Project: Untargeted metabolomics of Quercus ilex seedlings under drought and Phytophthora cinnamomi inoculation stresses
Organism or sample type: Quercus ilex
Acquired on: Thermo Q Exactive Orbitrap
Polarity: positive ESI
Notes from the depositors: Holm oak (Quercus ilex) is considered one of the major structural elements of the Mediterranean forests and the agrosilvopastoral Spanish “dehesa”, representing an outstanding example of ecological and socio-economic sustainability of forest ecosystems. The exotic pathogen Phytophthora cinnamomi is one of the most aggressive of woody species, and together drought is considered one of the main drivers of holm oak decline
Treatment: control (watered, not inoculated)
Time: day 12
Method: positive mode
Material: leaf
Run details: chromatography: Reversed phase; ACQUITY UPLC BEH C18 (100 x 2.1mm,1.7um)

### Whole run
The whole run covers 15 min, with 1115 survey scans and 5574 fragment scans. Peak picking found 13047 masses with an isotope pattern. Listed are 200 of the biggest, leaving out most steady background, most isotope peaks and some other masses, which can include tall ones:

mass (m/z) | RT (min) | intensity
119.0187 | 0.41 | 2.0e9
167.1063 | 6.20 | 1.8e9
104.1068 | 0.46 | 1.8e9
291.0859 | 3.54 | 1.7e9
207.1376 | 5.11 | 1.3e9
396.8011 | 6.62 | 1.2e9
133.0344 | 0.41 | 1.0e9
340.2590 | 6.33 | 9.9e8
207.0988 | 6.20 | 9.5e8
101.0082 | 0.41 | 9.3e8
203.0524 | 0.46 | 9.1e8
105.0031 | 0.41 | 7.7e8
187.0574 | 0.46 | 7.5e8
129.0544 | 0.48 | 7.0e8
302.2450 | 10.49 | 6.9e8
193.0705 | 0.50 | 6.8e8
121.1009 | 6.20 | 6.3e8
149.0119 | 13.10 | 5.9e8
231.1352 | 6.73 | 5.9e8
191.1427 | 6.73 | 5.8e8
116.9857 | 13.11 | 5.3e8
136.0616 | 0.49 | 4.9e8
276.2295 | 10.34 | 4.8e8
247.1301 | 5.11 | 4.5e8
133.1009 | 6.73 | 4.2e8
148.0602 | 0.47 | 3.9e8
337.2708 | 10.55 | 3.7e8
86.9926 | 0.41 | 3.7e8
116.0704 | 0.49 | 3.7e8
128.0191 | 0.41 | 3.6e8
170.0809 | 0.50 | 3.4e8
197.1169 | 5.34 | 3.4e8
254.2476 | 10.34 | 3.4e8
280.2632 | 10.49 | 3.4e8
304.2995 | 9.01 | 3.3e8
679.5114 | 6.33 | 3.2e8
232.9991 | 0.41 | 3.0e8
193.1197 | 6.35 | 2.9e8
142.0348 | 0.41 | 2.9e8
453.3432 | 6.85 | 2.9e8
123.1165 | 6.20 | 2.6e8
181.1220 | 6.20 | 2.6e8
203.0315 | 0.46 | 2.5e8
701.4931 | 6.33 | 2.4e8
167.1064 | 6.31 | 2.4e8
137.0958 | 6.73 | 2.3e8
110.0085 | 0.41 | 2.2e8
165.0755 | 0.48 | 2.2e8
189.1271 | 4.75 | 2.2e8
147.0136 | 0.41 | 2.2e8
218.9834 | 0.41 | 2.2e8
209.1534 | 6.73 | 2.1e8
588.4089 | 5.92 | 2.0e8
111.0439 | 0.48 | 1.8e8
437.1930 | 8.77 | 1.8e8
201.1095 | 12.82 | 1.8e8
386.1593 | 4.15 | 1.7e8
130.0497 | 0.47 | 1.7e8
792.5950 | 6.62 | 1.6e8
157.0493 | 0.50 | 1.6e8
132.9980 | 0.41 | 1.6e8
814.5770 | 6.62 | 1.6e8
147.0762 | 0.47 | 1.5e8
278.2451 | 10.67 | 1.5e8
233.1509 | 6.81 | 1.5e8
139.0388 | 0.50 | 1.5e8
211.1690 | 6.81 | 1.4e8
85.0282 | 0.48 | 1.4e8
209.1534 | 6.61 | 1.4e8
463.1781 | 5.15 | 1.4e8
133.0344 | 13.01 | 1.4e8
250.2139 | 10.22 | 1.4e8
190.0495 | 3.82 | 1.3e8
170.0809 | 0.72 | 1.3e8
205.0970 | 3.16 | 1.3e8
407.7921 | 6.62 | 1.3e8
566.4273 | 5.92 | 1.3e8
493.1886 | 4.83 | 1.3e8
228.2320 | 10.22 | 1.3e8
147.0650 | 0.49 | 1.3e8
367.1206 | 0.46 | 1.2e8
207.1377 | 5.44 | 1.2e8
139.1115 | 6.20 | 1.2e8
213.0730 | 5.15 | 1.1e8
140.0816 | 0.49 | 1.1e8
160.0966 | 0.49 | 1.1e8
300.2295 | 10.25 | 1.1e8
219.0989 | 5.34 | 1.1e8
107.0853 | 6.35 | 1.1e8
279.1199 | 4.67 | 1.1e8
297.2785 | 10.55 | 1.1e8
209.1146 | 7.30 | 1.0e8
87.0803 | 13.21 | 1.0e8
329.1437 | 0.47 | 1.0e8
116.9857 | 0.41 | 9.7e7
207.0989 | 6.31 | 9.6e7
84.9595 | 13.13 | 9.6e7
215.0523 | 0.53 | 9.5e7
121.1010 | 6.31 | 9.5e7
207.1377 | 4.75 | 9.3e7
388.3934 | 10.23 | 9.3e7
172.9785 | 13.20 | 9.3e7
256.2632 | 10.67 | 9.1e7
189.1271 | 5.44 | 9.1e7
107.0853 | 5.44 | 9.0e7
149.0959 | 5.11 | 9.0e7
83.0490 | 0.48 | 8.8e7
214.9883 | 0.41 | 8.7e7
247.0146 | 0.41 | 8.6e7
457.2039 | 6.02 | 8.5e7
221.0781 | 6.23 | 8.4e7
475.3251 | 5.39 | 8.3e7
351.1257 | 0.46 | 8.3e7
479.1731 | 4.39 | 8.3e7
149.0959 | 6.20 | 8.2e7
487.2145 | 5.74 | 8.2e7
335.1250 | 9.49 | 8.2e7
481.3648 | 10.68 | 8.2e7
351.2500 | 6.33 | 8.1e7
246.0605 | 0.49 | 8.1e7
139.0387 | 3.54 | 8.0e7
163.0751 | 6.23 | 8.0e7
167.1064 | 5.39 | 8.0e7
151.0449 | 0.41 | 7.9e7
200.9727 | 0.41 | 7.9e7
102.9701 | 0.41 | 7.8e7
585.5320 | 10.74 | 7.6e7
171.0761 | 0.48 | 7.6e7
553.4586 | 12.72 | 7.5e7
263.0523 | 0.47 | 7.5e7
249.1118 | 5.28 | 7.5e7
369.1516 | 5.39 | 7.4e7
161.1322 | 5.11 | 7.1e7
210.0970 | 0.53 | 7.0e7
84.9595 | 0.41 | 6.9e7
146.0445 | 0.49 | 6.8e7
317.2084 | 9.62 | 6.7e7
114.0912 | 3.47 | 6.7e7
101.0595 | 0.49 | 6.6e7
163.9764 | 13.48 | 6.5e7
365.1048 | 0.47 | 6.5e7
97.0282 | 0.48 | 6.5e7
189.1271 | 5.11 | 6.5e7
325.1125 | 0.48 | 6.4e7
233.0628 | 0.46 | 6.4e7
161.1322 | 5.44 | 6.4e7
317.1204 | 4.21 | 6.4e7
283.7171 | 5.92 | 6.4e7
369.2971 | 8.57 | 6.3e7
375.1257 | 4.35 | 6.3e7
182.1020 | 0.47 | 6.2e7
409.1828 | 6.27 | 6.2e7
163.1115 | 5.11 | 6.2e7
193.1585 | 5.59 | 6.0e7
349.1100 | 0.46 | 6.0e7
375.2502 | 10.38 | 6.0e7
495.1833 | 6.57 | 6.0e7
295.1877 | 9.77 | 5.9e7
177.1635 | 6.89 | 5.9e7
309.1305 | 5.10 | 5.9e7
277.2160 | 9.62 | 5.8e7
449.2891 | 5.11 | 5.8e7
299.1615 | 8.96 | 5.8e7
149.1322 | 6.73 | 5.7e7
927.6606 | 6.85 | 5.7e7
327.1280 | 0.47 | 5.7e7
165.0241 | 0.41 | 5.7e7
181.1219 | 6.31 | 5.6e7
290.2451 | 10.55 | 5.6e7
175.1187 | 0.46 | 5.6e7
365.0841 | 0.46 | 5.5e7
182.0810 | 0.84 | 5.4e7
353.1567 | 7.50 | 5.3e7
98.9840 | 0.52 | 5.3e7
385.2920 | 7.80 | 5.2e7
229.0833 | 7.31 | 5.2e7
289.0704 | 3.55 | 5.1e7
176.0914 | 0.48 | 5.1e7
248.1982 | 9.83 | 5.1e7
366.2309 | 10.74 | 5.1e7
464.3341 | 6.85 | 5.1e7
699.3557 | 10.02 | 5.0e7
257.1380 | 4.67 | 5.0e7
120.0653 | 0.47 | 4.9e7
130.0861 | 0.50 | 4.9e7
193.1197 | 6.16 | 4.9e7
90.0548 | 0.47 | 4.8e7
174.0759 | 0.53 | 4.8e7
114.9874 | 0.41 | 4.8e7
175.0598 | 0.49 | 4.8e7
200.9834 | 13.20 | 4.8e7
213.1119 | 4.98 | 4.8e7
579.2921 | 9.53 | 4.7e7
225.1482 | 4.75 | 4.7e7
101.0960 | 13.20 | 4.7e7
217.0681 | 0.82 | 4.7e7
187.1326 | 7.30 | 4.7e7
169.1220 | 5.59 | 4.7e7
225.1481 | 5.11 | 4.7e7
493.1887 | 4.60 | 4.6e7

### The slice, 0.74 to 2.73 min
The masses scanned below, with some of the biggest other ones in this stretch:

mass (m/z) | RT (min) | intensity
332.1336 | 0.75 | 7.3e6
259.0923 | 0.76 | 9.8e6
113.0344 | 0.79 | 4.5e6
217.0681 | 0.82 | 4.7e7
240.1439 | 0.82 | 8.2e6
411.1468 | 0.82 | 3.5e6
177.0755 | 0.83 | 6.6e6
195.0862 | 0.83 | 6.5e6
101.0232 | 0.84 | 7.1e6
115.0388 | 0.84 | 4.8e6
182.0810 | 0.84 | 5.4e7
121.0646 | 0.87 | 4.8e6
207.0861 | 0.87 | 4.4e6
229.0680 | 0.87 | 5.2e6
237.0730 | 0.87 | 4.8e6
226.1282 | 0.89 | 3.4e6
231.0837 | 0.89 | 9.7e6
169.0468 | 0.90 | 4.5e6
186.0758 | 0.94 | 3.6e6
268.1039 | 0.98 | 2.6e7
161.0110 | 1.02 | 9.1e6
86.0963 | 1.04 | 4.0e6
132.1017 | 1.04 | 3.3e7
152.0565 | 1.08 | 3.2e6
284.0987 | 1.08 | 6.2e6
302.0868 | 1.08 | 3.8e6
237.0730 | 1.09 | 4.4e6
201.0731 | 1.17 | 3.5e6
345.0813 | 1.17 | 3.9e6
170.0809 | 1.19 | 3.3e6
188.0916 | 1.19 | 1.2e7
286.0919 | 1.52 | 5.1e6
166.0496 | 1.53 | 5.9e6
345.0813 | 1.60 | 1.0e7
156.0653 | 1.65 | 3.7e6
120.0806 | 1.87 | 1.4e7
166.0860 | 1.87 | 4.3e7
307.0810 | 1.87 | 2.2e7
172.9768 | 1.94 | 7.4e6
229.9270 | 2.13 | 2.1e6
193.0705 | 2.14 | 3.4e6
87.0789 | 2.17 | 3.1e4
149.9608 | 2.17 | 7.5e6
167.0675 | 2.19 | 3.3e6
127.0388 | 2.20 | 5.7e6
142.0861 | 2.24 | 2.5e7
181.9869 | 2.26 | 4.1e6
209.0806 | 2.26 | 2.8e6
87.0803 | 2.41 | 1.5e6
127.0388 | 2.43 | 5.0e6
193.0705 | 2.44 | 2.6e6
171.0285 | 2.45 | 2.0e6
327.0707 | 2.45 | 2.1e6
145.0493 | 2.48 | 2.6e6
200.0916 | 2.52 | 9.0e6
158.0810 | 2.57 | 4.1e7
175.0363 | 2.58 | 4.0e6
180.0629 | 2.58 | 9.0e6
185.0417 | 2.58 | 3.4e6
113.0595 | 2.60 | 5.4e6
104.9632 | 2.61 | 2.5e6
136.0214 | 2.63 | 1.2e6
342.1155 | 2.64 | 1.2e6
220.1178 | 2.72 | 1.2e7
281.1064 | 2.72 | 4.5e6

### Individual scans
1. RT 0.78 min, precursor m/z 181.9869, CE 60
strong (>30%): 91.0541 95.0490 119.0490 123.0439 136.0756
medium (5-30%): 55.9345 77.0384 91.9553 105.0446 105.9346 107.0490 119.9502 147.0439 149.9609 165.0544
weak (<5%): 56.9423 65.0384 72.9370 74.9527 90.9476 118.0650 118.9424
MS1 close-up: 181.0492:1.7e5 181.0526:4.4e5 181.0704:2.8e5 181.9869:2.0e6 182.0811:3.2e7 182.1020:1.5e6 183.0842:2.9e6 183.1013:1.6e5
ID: Reads as inorganic or metal-containing ion. A better scan would help confirm this. (p = 0.78) The spectrum may be mixed.

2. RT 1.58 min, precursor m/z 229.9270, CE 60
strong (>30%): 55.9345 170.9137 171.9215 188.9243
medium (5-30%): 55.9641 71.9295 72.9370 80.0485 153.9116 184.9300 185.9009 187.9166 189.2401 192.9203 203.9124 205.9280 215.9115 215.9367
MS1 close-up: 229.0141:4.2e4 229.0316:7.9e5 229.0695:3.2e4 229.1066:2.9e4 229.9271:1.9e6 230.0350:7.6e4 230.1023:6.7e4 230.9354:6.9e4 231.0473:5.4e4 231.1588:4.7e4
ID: Reads as inorganic or metal-containing ion. (p = 0.80)

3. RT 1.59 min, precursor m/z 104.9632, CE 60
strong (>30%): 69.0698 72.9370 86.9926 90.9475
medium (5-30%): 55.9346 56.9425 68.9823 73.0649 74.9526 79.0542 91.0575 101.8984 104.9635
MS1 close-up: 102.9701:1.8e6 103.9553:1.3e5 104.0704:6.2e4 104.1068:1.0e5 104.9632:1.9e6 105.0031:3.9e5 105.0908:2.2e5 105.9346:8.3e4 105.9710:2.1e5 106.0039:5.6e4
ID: Reads as inorganic or metal-containing ion. (p = 0.80)

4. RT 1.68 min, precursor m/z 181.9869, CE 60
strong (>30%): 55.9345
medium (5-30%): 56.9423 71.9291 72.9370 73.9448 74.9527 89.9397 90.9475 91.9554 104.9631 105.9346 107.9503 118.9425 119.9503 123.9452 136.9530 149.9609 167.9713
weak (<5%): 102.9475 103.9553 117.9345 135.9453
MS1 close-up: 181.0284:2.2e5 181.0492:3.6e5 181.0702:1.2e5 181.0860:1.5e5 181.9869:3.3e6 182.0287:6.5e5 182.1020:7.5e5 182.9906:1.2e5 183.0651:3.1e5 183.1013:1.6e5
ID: Reads as inorganic or metal-containing ion. (p = 0.80)

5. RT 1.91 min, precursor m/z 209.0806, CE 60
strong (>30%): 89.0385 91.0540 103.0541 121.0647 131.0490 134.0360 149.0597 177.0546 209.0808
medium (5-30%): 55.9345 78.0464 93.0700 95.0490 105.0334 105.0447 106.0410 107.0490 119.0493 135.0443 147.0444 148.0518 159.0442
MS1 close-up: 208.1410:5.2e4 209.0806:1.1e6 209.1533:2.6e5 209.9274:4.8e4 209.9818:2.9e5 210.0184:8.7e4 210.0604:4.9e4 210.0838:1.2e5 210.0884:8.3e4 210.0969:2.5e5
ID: The ion is C11H13O4+. (p = 1.00).
Fragment ions: 209.0808 C11H13O4+ precursor; 177.0546 C10H9O3+ loss of CH4O; 159.0442 C10H7O2+; 149.0597 C9H9O2+ loss of C2H4O2; 148.0518 C9H8O2+•; 147.0444 C9H7O2+ loss of C2H6O2; 135.0443 C8H7O2+ loss of C3H6O2; 134.0360 C8H6O2+•; 131.0490 C9H7O+ loss of C2H6O3; 121.0647 C8H9O+ loss of C3H4O3; 119.0493 C8H7O+ loss of C3H6O3; 107.0490 C7H7O+ loss of C4H6O3; 106.0410 C7H6O+•; 105.0334 C7H5O+ loss of C4H8O3; 103.0541 C8H7+ loss of C3H6O4; 95.0490 C6H7O+ loss of C5H6O3; 93.0700 C7H9+ loss of C4H4O4; 91.0540 C7H7+ loss of C4H6O4; 89.0385 C7H5+ loss of C4H8O4; 78.0464 C6H6+•
Candidates for C11H12O4 [M+H]+, with the chance of each: Sinapaldehyde, COc1cc(C=CC=O)cc(OC)c1O 0.14; something else 0.86

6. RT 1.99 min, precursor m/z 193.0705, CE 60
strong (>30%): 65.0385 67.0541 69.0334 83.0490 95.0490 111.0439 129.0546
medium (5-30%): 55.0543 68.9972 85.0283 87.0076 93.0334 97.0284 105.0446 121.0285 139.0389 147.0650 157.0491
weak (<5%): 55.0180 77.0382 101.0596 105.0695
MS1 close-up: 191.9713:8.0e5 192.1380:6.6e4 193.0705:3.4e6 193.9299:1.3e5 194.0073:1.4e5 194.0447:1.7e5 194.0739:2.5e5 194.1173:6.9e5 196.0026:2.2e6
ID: C7H12O6, seen as [M+H]+. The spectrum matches Quinic acid, O=C(O)C1(O)CC(O)C(O)C(O)C1 (MSI level 2).
Fragment ions: 147.0650 C6H11O4+ loss of CH2O2; 139.0389 C7H7O3+ loss of 3 H2O; 129.0546 C6H9O3+ loss of CH2O2 + H2O; 121.0285 C7H5O2+; 111.0439 C6H7O2+; 101.0596 C5H9O2+ loss of C2H4O4; 97.0284 C5H5O2+; 95.0490 C6H7O+; 93.0334 C6H5O+; 87.0076 C3H3O3+ loss of C4H10O3; 85.0283 C4H5O2+ loss of C3H8O4; 83.0490 C5H7O+ loss of C2H6O5; 69.0334 C4H5O+ loss of C3H8O5; 67.0541 C5H7+ loss of C2H6O6; 65.0385 C5H5+; 55.0543 C4H7+ loss of C3H6O6

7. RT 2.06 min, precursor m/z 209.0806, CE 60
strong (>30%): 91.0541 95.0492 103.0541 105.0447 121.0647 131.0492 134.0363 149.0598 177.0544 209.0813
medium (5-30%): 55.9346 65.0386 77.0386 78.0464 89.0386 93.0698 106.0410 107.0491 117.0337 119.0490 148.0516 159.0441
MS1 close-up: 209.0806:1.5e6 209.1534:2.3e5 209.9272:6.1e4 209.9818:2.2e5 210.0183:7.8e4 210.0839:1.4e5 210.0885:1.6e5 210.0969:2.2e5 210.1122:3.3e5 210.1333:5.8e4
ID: The ion is C11H13O4+. (p = 1.00).
Fragment ions: 209.0813 C11H13O4+ precursor; 177.0544 C10H9O3+ loss of CH4O; 159.0441 C10H7O2+; 149.0598 C9H9O2+ loss of C2H4O2; 148.0516 C9H8O2+•; 134.0363 C8H6O2+•; 131.0492 C9H7O+ loss of C2H6O3; 121.0647 C8H9O+ loss of C3H4O3; 119.0490 C8H7O+ loss of C3H6O3; 117.0337 C8H5O+ loss of C3H8O3; 107.0491 C7H7O+ loss of C4H6O3; 106.0410 C7H6O+•; 103.0541 C8H7+ loss of C3H6O4; 95.0492 C6H7O+ loss of C5H6O3; 93.0698 C7H9+ loss of C4H4O4; 91.0541 C7H7+ loss of C4H6O4; 89.0386 C7H5+ loss of C4H8O4; 78.0464 C6H6+•; 77.0386 C6H5+ loss of C5H8O4; 65.0386 C5H5+ loss of C6H8O4
Candidates for C11H12O4 [M+H]+, with the chance of each: Sinapaldehyde, COc1cc(C=CC=O)cc(OC)c1O 0.28; something else 0.72

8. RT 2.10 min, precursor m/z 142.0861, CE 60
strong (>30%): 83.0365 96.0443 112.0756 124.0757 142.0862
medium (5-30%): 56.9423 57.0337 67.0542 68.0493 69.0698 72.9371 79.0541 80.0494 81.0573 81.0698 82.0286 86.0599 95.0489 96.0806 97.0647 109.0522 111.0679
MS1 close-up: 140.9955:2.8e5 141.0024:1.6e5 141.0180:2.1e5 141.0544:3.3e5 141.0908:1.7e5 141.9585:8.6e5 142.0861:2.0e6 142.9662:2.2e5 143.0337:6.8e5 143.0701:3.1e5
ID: Ion C7H12NO2+, likely [M+H]+ of C7H11NO2; structure open. (p = 0.98).
Fragment ions: 142.0862 C7H12NO2+ precursor; 124.0757 C7H10NO+ loss of H2O; 112.0756 C6H10NO+ loss of CH2O; 97.0647 C6H9O+ loss of CH3NO; 96.0806 C6H10N+ loss of CH2O2; 96.0443 C5H6NO+ loss of C2H6O; 95.0489 C6H7O+ loss of CH5NO; 86.0599 C4H8NO+ loss of C3H4O; 82.0286 C4H4NO+ loss of C3H8O; 81.0698 C6H9+ loss of CH3NO2; 80.0494 C5H6N+ loss of C2H6O2; 79.0541 C6H7+ loss of CH5NO2; 69.0698 C5H9+ loss of C2H3NO2; 68.0493 C4H6N+ loss of C3H6O2; 67.0542 C5H7+ loss of C2H5NO2; 57.0337 C3H5O+ loss of C4H7NO
Candidates for C7H11NO2 [M+H]+, with the chance of each: CC(CO)C1C=CC(=O)N1 (in silico) 0.07; 2-(1,3-oxazol-5-yl)butan-1-ol, CCC(CO)c1cnco1 0.05; 3-(3-hydroxypropylidene)pyrrolidin-2-one, O=C1NCCC1=CCCO 0.03; something else 0.85

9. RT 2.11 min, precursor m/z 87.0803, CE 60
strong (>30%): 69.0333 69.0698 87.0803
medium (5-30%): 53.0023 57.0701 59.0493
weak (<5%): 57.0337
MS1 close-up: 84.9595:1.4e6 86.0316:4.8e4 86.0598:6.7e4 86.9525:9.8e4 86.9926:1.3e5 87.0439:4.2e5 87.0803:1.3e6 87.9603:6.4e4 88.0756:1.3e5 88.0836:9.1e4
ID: Ion C5H11O+, likely [M+H]+ of C5H10O; structure open. (p = 0.93). Likely class: Organooxygen compounds.
Fragment ions: 87.0803 C5H11O+ precursor; 69.0698 C5H9+ loss of H2O; 59.0493 C3H7O+ loss of C2H4; 57.0701 C4H9+ loss of CH2O; 57.0337 C3H5O+ loss of C2H6
Candidates for C5H10O [M+H]+, with the chance of each: 2-methyl-3-buten-2-ol, C=CC(C)(C)O 0.20; Cyclopentanol, OC1CCCC1 0.08; 2-Pentanone, CCCC(C)=O 0.03; Isovaleraldehyde, CC(C)CC=O 0.03; 2-methylbutanal, CCC(C)C=O 0.03; something else 0.63

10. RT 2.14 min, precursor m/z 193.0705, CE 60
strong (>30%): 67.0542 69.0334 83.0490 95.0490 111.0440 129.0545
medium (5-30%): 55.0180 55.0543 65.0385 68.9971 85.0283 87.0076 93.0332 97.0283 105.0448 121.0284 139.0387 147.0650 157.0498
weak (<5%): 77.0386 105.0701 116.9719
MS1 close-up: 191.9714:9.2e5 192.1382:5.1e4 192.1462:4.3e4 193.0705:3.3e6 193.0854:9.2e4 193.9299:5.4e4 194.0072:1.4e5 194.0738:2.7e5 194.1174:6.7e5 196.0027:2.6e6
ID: Putatively Quinic acid (C7H12O6, [M+H]+): O=C(O)C1(O)CC(O)C(O)C(O)C1.
Fragment ions: 147.0650 C6H11O4+ loss of CH2O2; 139.0387 C7H7O3+ loss of 3 H2O; 129.0545 C6H9O3+ loss of CH2O2 + H2O; 121.0284 C7H5O2+; 111.0440 C6H7O2+; 97.0283 C5H5O2+; 95.0490 C6H7O+; 93.0332 C6H5O+; 87.0076 C3H3O3+ loss of C4H10O3; 85.0283 C4H5O2+ loss of C3H8O4; 83.0490 C5H7O+ loss of C2H6O5; 69.0334 C4H5O+ loss of C3H8O5; 67.0542 C5H7+ loss of C2H6O6; 65.0385 C5H5+; 55.0543 C4H7+ loss of C3H6O6

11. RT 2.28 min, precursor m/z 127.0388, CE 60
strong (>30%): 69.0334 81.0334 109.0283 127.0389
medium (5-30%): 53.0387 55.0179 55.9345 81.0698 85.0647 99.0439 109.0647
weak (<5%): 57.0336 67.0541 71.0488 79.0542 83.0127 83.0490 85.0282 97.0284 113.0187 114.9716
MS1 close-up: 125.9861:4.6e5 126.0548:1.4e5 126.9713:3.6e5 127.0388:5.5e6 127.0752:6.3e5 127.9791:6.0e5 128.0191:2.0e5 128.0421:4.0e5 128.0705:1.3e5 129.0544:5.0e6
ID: The ion is C6H7O3+. May be an in-source fragment. (p = 1.00).
Fragment ions: 127.0389 C6H7O3+ precursor; 109.0283 C6H5O2+ loss of H2O; 99.0439 C5H7O2+ loss of CO; 81.0334 C5H5O+ loss of CH2O2; 71.0488 C4H7O+ loss of C2O2; 69.0334 C4H5O+ loss of C2H2O2; 55.0179 C3H3O+ loss of C3H4O2; 53.0387 C4H5+ loss of C2H2O3

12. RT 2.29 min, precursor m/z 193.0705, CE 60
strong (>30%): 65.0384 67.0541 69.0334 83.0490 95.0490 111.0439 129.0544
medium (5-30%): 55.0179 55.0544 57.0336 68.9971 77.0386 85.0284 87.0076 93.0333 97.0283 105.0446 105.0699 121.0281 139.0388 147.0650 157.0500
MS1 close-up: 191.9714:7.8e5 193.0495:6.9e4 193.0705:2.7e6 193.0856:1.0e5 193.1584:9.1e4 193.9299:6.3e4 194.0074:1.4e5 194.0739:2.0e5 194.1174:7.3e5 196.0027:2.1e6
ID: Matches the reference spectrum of Quinic acid. Formula C7H12O6, ion [M+H]+, structure O=C(O)C1(O)CC(O)C(O)C(O)C1.
Fragment ions: 157.0500 C7H9O4+ loss of 2 H2O; 147.0650 C6H11O4+ loss of CH2O2; 139.0388 C7H7O3+ loss of 3 H2O; 129.0544 C6H9O3+ loss of CH2O2 + H2O; 121.0281 C7H5O2+; 111.0439 C6H7O2+; 97.0283 C5H5O2+; 95.0490 C6H7O+; 93.0333 C6H5O+; 87.0076 C3H3O3+ loss of C4H10O3; 85.0284 C4H5O2+ loss of C3H8O4; 83.0490 C5H7O+ loss of C2H6O5; 69.0334 C4H5O+ loss of C3H8O5; 68.9971 C3HO2+; 67.0541 C5H7+ loss of C2H6O6; 65.0384 C5H5+; 55.0544 C4H7+ loss of C3H6O6

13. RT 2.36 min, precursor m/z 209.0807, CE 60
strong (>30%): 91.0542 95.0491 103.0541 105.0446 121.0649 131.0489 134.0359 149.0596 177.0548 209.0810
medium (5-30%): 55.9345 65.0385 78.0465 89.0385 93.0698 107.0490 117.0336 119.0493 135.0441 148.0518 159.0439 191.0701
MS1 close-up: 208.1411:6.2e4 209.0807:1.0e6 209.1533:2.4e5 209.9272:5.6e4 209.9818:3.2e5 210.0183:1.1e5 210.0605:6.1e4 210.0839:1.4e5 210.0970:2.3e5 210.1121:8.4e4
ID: The ion is C11H13O4+. (p = 1.00).
Fragment ions: 209.0810 C11H13O4+ precursor; 191.0701 C11H11O3+ loss of H2O; 177.0548 C10H9O3+ loss of CH4O; 159.0439 C10H7O2+; 149.0596 C9H9O2+ loss of C2H4O2; 148.0518 C9H8O2+•; 135.0441 C8H7O2+ loss of C3H6O2; 134.0359 C8H6O2+•; 131.0489 C9H7O+ loss of C2H6O3; 121.0649 C8H9O+ loss of C3H4O3; 119.0493 C8H7O+ loss of C3H6O3; 117.0336 C8H5O+ loss of C3H8O3; 107.0490 C7H7O+ loss of C4H6O3; 103.0541 C8H7+ loss of C3H6O4; 95.0491 C6H7O+ loss of C5H6O3; 93.0698 C7H9+ loss of C4H4O4; 91.0542 C7H7+ loss of C4H6O4; 89.0385 C7H5+ loss of C4H8O4; 78.0465 C6H6+•; 65.0385 C5H5+ loss of C6H8O4
Candidates for C11H12O4 [M+H]+, with the chance of each: Sinapaldehyde, COc1cc(C=CC=O)cc(OC)c1O 0.14; something else 0.86

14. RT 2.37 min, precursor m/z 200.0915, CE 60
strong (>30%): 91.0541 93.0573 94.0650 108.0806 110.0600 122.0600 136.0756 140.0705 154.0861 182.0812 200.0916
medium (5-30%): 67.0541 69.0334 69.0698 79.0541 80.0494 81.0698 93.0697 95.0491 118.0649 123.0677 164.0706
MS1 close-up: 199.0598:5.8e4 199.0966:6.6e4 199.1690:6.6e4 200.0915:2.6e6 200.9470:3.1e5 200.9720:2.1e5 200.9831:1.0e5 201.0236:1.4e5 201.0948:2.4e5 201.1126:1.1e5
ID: The ion is C9H14NO4+. (p = 1.00).
Fragment ions: 200.0916 C9H14NO4+ precursor; 182.0812 C9H12NO3+ loss of H2O; 164.0706 C9H10NO2+ loss of 2 H2O; 154.0861 C8H12NO2+ loss of CH2O2; 140.0705 C7H10NO2+ loss of C2H4O2; 136.0756 C8H10NO+ loss of CH2O2 + H2O; 123.0677 C7H9NO+•; 122.0600 C7H8NO+ loss of C2H6O3; 118.0649 C8H8N+; 110.0600 C6H8NO+ loss of C3H6O3; 108.0806 C7H10N+ loss of C2H4O4; 95.0491 C6H7O+ loss of C3H7NO3; 94.0650 C6H8N+ loss of C3H6O4; 93.0697 C7H9+ loss of C2H5NO4; 93.0573 C6H7N+•; 91.0541 C7H7+ loss of C2H7NO4; 81.0698 C6H9+ loss of C3H5NO4; 80.0494 C5H6N+ loss of C4H8O4; 79.0541 C6H7+ loss of C3H7NO4; 69.0698 C5H9+ loss of C4H5NO4; 69.0334 C4H5O+ loss of C5H9NO3; 67.0541 C5H7+ loss of C4H7NO4

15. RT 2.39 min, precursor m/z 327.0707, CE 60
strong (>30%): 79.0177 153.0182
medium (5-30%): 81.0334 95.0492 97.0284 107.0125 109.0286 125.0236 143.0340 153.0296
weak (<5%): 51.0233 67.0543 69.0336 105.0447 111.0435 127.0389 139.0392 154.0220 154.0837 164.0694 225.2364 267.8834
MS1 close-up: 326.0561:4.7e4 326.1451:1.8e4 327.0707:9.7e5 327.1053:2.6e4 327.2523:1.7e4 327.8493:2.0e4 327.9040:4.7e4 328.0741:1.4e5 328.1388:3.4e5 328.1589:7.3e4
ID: Ion C14H15O9+, likely [M+H]+ of C14H14O9; structure open. (p = 0.74).
Fragment ions: 153.0182 C7H5O4+ loss of C7H10O5; 143.0340 C6H7O4+ loss of C8H8O5; 127.0389 C6H7O3+; 125.0236 C6H5O3+; 109.0286 C6H5O2+; 97.0284 C5H5O2+; 95.0492 C6H7O+; 81.0334 C5H5O+; 79.0177 C5H3O+
Candidates, with the chance of each: 3-Galloylshikimic acid, O=C(O)C1=CC(OC(=O)c2cc(O)c(O)c(O)c2)C(O)C(O)C1 as [M+H]+ 0.12; Theogallin, O=C(OC1CC(O)(C(=O)O)CC(O)C1O)c1cc(O)c(O)c(O)c1 as [M+H-H2O]+ 0.08; O=C(O)C1=CC(O)C(OC(=O)c2cc(O)c(O)c(O)c2)C(O)C1 as [M+H]+ 0.03; something else 0.77

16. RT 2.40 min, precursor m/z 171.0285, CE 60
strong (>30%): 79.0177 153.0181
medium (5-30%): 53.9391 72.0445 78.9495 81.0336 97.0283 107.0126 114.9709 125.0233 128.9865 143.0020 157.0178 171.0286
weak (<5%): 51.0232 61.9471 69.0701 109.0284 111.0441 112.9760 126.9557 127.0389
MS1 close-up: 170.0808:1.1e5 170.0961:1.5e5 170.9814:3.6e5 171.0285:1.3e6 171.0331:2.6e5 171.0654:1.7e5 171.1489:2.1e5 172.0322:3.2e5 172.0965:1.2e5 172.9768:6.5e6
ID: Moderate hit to 2,3,4-Trihydroxybenzoic acid, O=C(O)c1ccc(O)c(O)c1O; C7H6O5 as [M+H]+. The formula is firmer than the structure.
Fragment ions: 171.0286 C7H7O5+ precursor; 153.0181 C7H5O4+ loss of H2O; 125.0233 C6H5O3+ loss of CH2O2; 109.0284 C6H5O2+ loss of CH2O3; 97.0283 C5H5O2+ loss of C2H2O3; 81.0336 C5H5O+ loss of C2H2O4; 79.0177 C5H3O+ loss of C2H4O4; 51.0232 C4H3+ loss of C3H4O5

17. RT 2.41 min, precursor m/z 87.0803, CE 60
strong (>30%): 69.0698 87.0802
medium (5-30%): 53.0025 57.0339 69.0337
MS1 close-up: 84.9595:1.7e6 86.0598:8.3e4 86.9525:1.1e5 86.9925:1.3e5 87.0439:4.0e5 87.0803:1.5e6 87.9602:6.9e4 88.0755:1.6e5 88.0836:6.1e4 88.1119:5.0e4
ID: Ion C5H11O+, likely [M+H]+ of C5H10O; structure open. (p = 0.98).
Fragment ions: 87.0802 C5H11O+ precursor; 69.0698 C5H9+ loss of H2O; 57.0339 C3H5O+ loss of C2H6
Candidates for C5H10O [M+H]+, with the chance of each: Cyclopentanol, OC1CCCC1 0.25; 2-Methyltetrahydrofuran, CC1CCCO1 0.05; Isoprenol, C=C(C)CCO 0.04; Tetrahydropyran, C1CCOCC1 0.03; something else 0.63

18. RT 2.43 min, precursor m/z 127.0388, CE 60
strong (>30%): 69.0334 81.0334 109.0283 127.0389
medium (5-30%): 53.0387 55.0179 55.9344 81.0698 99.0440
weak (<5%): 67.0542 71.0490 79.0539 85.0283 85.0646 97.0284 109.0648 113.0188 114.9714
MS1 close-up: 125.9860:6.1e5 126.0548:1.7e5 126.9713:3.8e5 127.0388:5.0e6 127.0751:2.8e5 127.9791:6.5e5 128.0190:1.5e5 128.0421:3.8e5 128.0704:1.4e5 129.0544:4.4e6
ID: The ion is C6H7O3+. (p = 1.00).
Fragment ions: 127.0389 C6H7O3+ precursor; 109.0283 C6H5O2+ loss of H2O; 99.0440 C5H7O2+ loss of CO; 81.0334 C5H5O+ loss of CH2O2; 71.0490 C4H7O+ loss of C2O2; 69.0334 C4H5O+ loss of C2H2O2; 55.0179 C3H3O+ loss of C3H4O2; 53.0387 C4H5+ loss of C2H2O3

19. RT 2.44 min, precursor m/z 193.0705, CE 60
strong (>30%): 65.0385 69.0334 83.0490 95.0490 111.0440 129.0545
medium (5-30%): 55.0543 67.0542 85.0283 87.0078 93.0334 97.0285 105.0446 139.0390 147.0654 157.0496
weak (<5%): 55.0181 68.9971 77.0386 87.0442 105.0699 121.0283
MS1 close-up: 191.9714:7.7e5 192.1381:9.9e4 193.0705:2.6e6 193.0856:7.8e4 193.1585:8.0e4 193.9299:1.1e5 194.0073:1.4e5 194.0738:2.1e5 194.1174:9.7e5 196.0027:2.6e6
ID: Quinic acid, C7H12O6, [M+H]+, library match (level 2). SMILES O=C(O)C1(O)CC(O)C(O)C(O)C1.
Fragment ions: 157.0496 C7H9O4+ loss of 2 H2O; 147.0654 C6H11O4+ loss of CH2O2; 139.0390 C7H7O3+ loss of 3 H2O; 129.0545 C6H9O3+ loss of CH2O2 + H2O; 121.0283 C7H5O2+; 111.0440 C6H7O2+; 97.0285 C5H5O2+; 95.0490 C6H7O+; 93.0334 C6H5O+; 87.0442 C4H7O2+ loss of C3H6O4; 87.0078 C3H3O3+ loss of C4H10O3; 85.0283 C4H5O2+ loss of C3H8O4; 83.0490 C5H7O+ loss of C2H6O5; 69.0334 C4H5O+ loss of C3H8O5; 68.9971 C3HO2+; 67.0542 C5H7+ loss of C2H6O6; 65.0385 C5H5+; 55.0543 C4H7+ loss of C3H6O6

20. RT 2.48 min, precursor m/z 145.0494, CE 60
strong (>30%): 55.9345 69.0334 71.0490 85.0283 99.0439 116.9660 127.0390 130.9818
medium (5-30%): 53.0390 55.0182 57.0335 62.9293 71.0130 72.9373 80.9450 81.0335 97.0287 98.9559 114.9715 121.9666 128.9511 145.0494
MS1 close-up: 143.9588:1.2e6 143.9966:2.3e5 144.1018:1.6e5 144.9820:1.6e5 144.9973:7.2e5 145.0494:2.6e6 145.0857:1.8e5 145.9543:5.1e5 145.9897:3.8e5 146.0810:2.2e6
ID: The ion is C6H9O4+. (p = 1.00).
Fragment ions: 145.0494 C6H9O4+ precursor; 127.0390 C6H7O3+ loss of H2O; 99.0439 C5H7O2+ loss of CH2O2; 97.0287 C5H5O2+ loss of CH4O2; 85.0283 C4H5O2+ loss of C2H4O2; 81.0335 C5H5O+ loss of CH2O2 + H2O; 71.0490 C4H7O+ loss of C2H2O3; 71.0130 C3H3O2+ loss of C3H6O2; 69.0334 C4H5O+ loss of C2H4O3; 57.0335 C3H5O+ loss of C3H4O3; 55.0182 C3H3O+ loss of C3H6O3; 53.0390 C4H5+ loss of C2H4O4

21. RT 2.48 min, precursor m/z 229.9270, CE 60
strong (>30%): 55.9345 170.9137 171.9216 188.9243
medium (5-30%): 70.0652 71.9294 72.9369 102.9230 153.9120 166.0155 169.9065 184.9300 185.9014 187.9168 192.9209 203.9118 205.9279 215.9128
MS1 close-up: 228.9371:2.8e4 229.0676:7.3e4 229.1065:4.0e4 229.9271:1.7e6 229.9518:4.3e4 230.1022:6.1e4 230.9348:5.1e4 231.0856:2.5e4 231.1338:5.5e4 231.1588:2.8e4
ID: Reads as inorganic or metal-containing ion. (p = 0.80)

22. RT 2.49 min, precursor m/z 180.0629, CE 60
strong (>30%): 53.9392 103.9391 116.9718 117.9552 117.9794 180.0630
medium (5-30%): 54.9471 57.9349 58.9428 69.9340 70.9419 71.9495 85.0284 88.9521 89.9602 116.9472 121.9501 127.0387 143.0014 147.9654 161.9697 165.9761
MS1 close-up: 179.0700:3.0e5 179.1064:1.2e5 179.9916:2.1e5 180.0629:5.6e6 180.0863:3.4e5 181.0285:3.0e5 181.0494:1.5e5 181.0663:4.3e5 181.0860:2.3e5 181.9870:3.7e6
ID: The ion is C7H11NNaO3+. This ion alone may not settle the call. Much of the strong signal is not assigned to this ion.

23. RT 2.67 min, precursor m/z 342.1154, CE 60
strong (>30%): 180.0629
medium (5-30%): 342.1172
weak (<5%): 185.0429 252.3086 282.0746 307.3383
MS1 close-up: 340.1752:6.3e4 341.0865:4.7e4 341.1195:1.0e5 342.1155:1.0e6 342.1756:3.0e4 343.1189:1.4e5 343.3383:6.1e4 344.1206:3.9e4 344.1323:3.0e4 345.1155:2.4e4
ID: Best ion formula, uncertain: C13H21NNaO8+. (p = 0.75).
Fragment ions: 342.1172 C13H21NNaO8+ precursor; 180.0629 C7H11NNaO3+ loss of C6H10O5

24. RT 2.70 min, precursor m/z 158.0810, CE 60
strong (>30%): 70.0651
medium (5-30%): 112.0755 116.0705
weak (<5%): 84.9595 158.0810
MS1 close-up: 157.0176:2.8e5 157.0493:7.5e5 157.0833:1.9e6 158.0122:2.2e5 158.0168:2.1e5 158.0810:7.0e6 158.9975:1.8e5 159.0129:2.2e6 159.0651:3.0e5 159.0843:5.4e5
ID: [M+H]+ of C7H11NO3, probably N-acetylproline, CC(=O)N1CCCC1C(=O)O. (p = 0.81).
Fragment ions: 158.0810 C7H12NO3+ precursor; 116.0705 C5H10NO2+ loss of C2H2O; 112.0755 C6H10NO+ loss of CH2O2; 70.0651 C4H8N+ pyrrolinium (proline/pyrrolidine immonium)
Candidates for C7H11NO3 [M+H]+, with the chance of each: N-acetylproline, CC(=O)N1CCCC1C(=O)O 0.81; something else 0.19

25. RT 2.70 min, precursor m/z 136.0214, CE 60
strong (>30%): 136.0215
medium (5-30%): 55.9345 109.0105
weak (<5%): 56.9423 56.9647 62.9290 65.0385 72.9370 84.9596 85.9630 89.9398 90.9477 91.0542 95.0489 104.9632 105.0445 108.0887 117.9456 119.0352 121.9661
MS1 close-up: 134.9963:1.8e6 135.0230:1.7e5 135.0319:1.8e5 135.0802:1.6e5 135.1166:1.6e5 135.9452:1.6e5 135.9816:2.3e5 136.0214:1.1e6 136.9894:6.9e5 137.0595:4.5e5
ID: The ion is C7H6NS+.

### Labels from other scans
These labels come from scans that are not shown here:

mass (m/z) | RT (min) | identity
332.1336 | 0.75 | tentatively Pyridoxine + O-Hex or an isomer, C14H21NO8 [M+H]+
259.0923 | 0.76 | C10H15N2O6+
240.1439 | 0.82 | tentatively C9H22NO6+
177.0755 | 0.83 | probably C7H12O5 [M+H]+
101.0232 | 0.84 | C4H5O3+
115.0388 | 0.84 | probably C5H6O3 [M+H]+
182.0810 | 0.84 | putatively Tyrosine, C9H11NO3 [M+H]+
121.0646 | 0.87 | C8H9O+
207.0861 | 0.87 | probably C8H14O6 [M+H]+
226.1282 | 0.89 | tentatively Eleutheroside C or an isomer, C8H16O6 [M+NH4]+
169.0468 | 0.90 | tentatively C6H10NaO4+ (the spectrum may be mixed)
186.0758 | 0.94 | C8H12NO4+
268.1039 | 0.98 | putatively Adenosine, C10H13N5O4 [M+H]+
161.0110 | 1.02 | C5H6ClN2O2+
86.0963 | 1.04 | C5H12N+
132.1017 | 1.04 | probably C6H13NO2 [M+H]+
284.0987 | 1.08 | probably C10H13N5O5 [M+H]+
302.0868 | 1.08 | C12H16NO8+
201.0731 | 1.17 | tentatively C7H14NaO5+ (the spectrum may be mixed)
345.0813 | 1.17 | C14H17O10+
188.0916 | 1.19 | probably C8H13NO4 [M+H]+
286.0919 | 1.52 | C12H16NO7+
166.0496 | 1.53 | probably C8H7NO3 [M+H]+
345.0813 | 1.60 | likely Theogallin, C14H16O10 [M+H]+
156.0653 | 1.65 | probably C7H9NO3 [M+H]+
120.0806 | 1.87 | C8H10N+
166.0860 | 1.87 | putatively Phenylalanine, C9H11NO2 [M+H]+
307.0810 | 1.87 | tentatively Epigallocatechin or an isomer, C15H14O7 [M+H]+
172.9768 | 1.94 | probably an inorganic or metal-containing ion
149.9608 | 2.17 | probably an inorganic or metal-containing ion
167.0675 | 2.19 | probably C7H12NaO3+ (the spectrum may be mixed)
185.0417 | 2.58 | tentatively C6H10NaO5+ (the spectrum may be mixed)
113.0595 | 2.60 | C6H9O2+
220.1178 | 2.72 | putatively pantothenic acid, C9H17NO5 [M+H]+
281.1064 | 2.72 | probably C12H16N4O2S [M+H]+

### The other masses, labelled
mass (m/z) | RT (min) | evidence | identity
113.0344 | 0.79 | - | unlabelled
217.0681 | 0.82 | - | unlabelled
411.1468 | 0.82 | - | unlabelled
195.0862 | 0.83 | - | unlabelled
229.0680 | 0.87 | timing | probably [M+Na]+ of the molecule that gives 207.0861 (C8H14O6)
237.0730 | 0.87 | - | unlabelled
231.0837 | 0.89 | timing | probably [M+Na]+ of the molecule that gives 226.1282 (tentatively Eleutheroside C or an isomer)
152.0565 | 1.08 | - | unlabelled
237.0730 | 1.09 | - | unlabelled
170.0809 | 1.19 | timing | probably [M+H-H2O]+ of the molecule that gives 188.0916 (C8H13NO4)
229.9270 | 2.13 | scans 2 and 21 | probably an inorganic or metal-containing ion
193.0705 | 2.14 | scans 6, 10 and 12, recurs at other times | putatively Quinic acid, C7H12O6 [M+H]+ (perhaps background, or a peak's tail)
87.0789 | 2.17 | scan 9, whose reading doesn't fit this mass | unlabelled
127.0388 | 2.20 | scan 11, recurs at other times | C6H7O3+ (perhaps background, or a peak's tail)
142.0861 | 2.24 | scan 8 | probably C7H11NO2 [M+H]+
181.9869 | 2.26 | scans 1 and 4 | probably an inorganic or metal-containing ion
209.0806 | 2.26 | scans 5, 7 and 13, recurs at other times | C11H13O4+ (perhaps background, or a peak's tail)
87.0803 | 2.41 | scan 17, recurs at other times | probably C5H10O [M+H]+ (perhaps background, or a peak's tail)
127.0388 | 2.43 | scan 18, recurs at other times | C6H7O3+ (perhaps background, or a peak's tail)
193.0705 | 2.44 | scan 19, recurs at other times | putatively Quinic acid, C7H12O6 [M+H]+ (perhaps background, or a peak's tail)
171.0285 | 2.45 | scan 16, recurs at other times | tentatively 2,3,4-Trihydroxybenzoic acid or an isomer, C7H6O5 [M+H]+ (perhaps background, or a peak's tail)
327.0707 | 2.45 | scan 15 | probably C14H14O9 [M+H]+
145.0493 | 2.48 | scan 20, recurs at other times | C6H9O4+ (perhaps background, or a peak's tail)
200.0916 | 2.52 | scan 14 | C9H14NO4+
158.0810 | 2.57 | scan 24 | likely N-acetylproline, C7H11NO3 [M+H]+
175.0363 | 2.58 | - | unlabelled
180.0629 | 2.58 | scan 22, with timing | probably [M+Na]+ of the molecule that gives 158.0810 (likely N-acetylproline)
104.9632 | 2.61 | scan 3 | probably an inorganic or metal-containing ion
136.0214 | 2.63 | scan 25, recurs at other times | probably C7H6NS+ (perhaps background, or a peak's tail)
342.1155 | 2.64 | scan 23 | tentatively C13H21NNaO8+

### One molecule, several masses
- At 0.87 min, 2 masses probably come from one molecule, C8H14O6: 207.0861 [M+H]+ and 229.0680 [M+Na]+.
- At 0.89 min, 2 masses probably come from one molecule, tentatively Eleutheroside C or an isomer (C8H16O6): 226.1282 [M+NH4]+ and 231.0837 [M+Na]+.
- At 1.19 min, 2 masses probably come from one molecule, C8H13NO4: 188.0916 [M+H]+ and 170.0809 [M+H-H2O]+.
- At 2.57 min, 2 masses probably come from one molecule, likely N-acetylproline (C7H11NO3): 158.0810 [M+H]+ and 180.0629 [M+Na]+.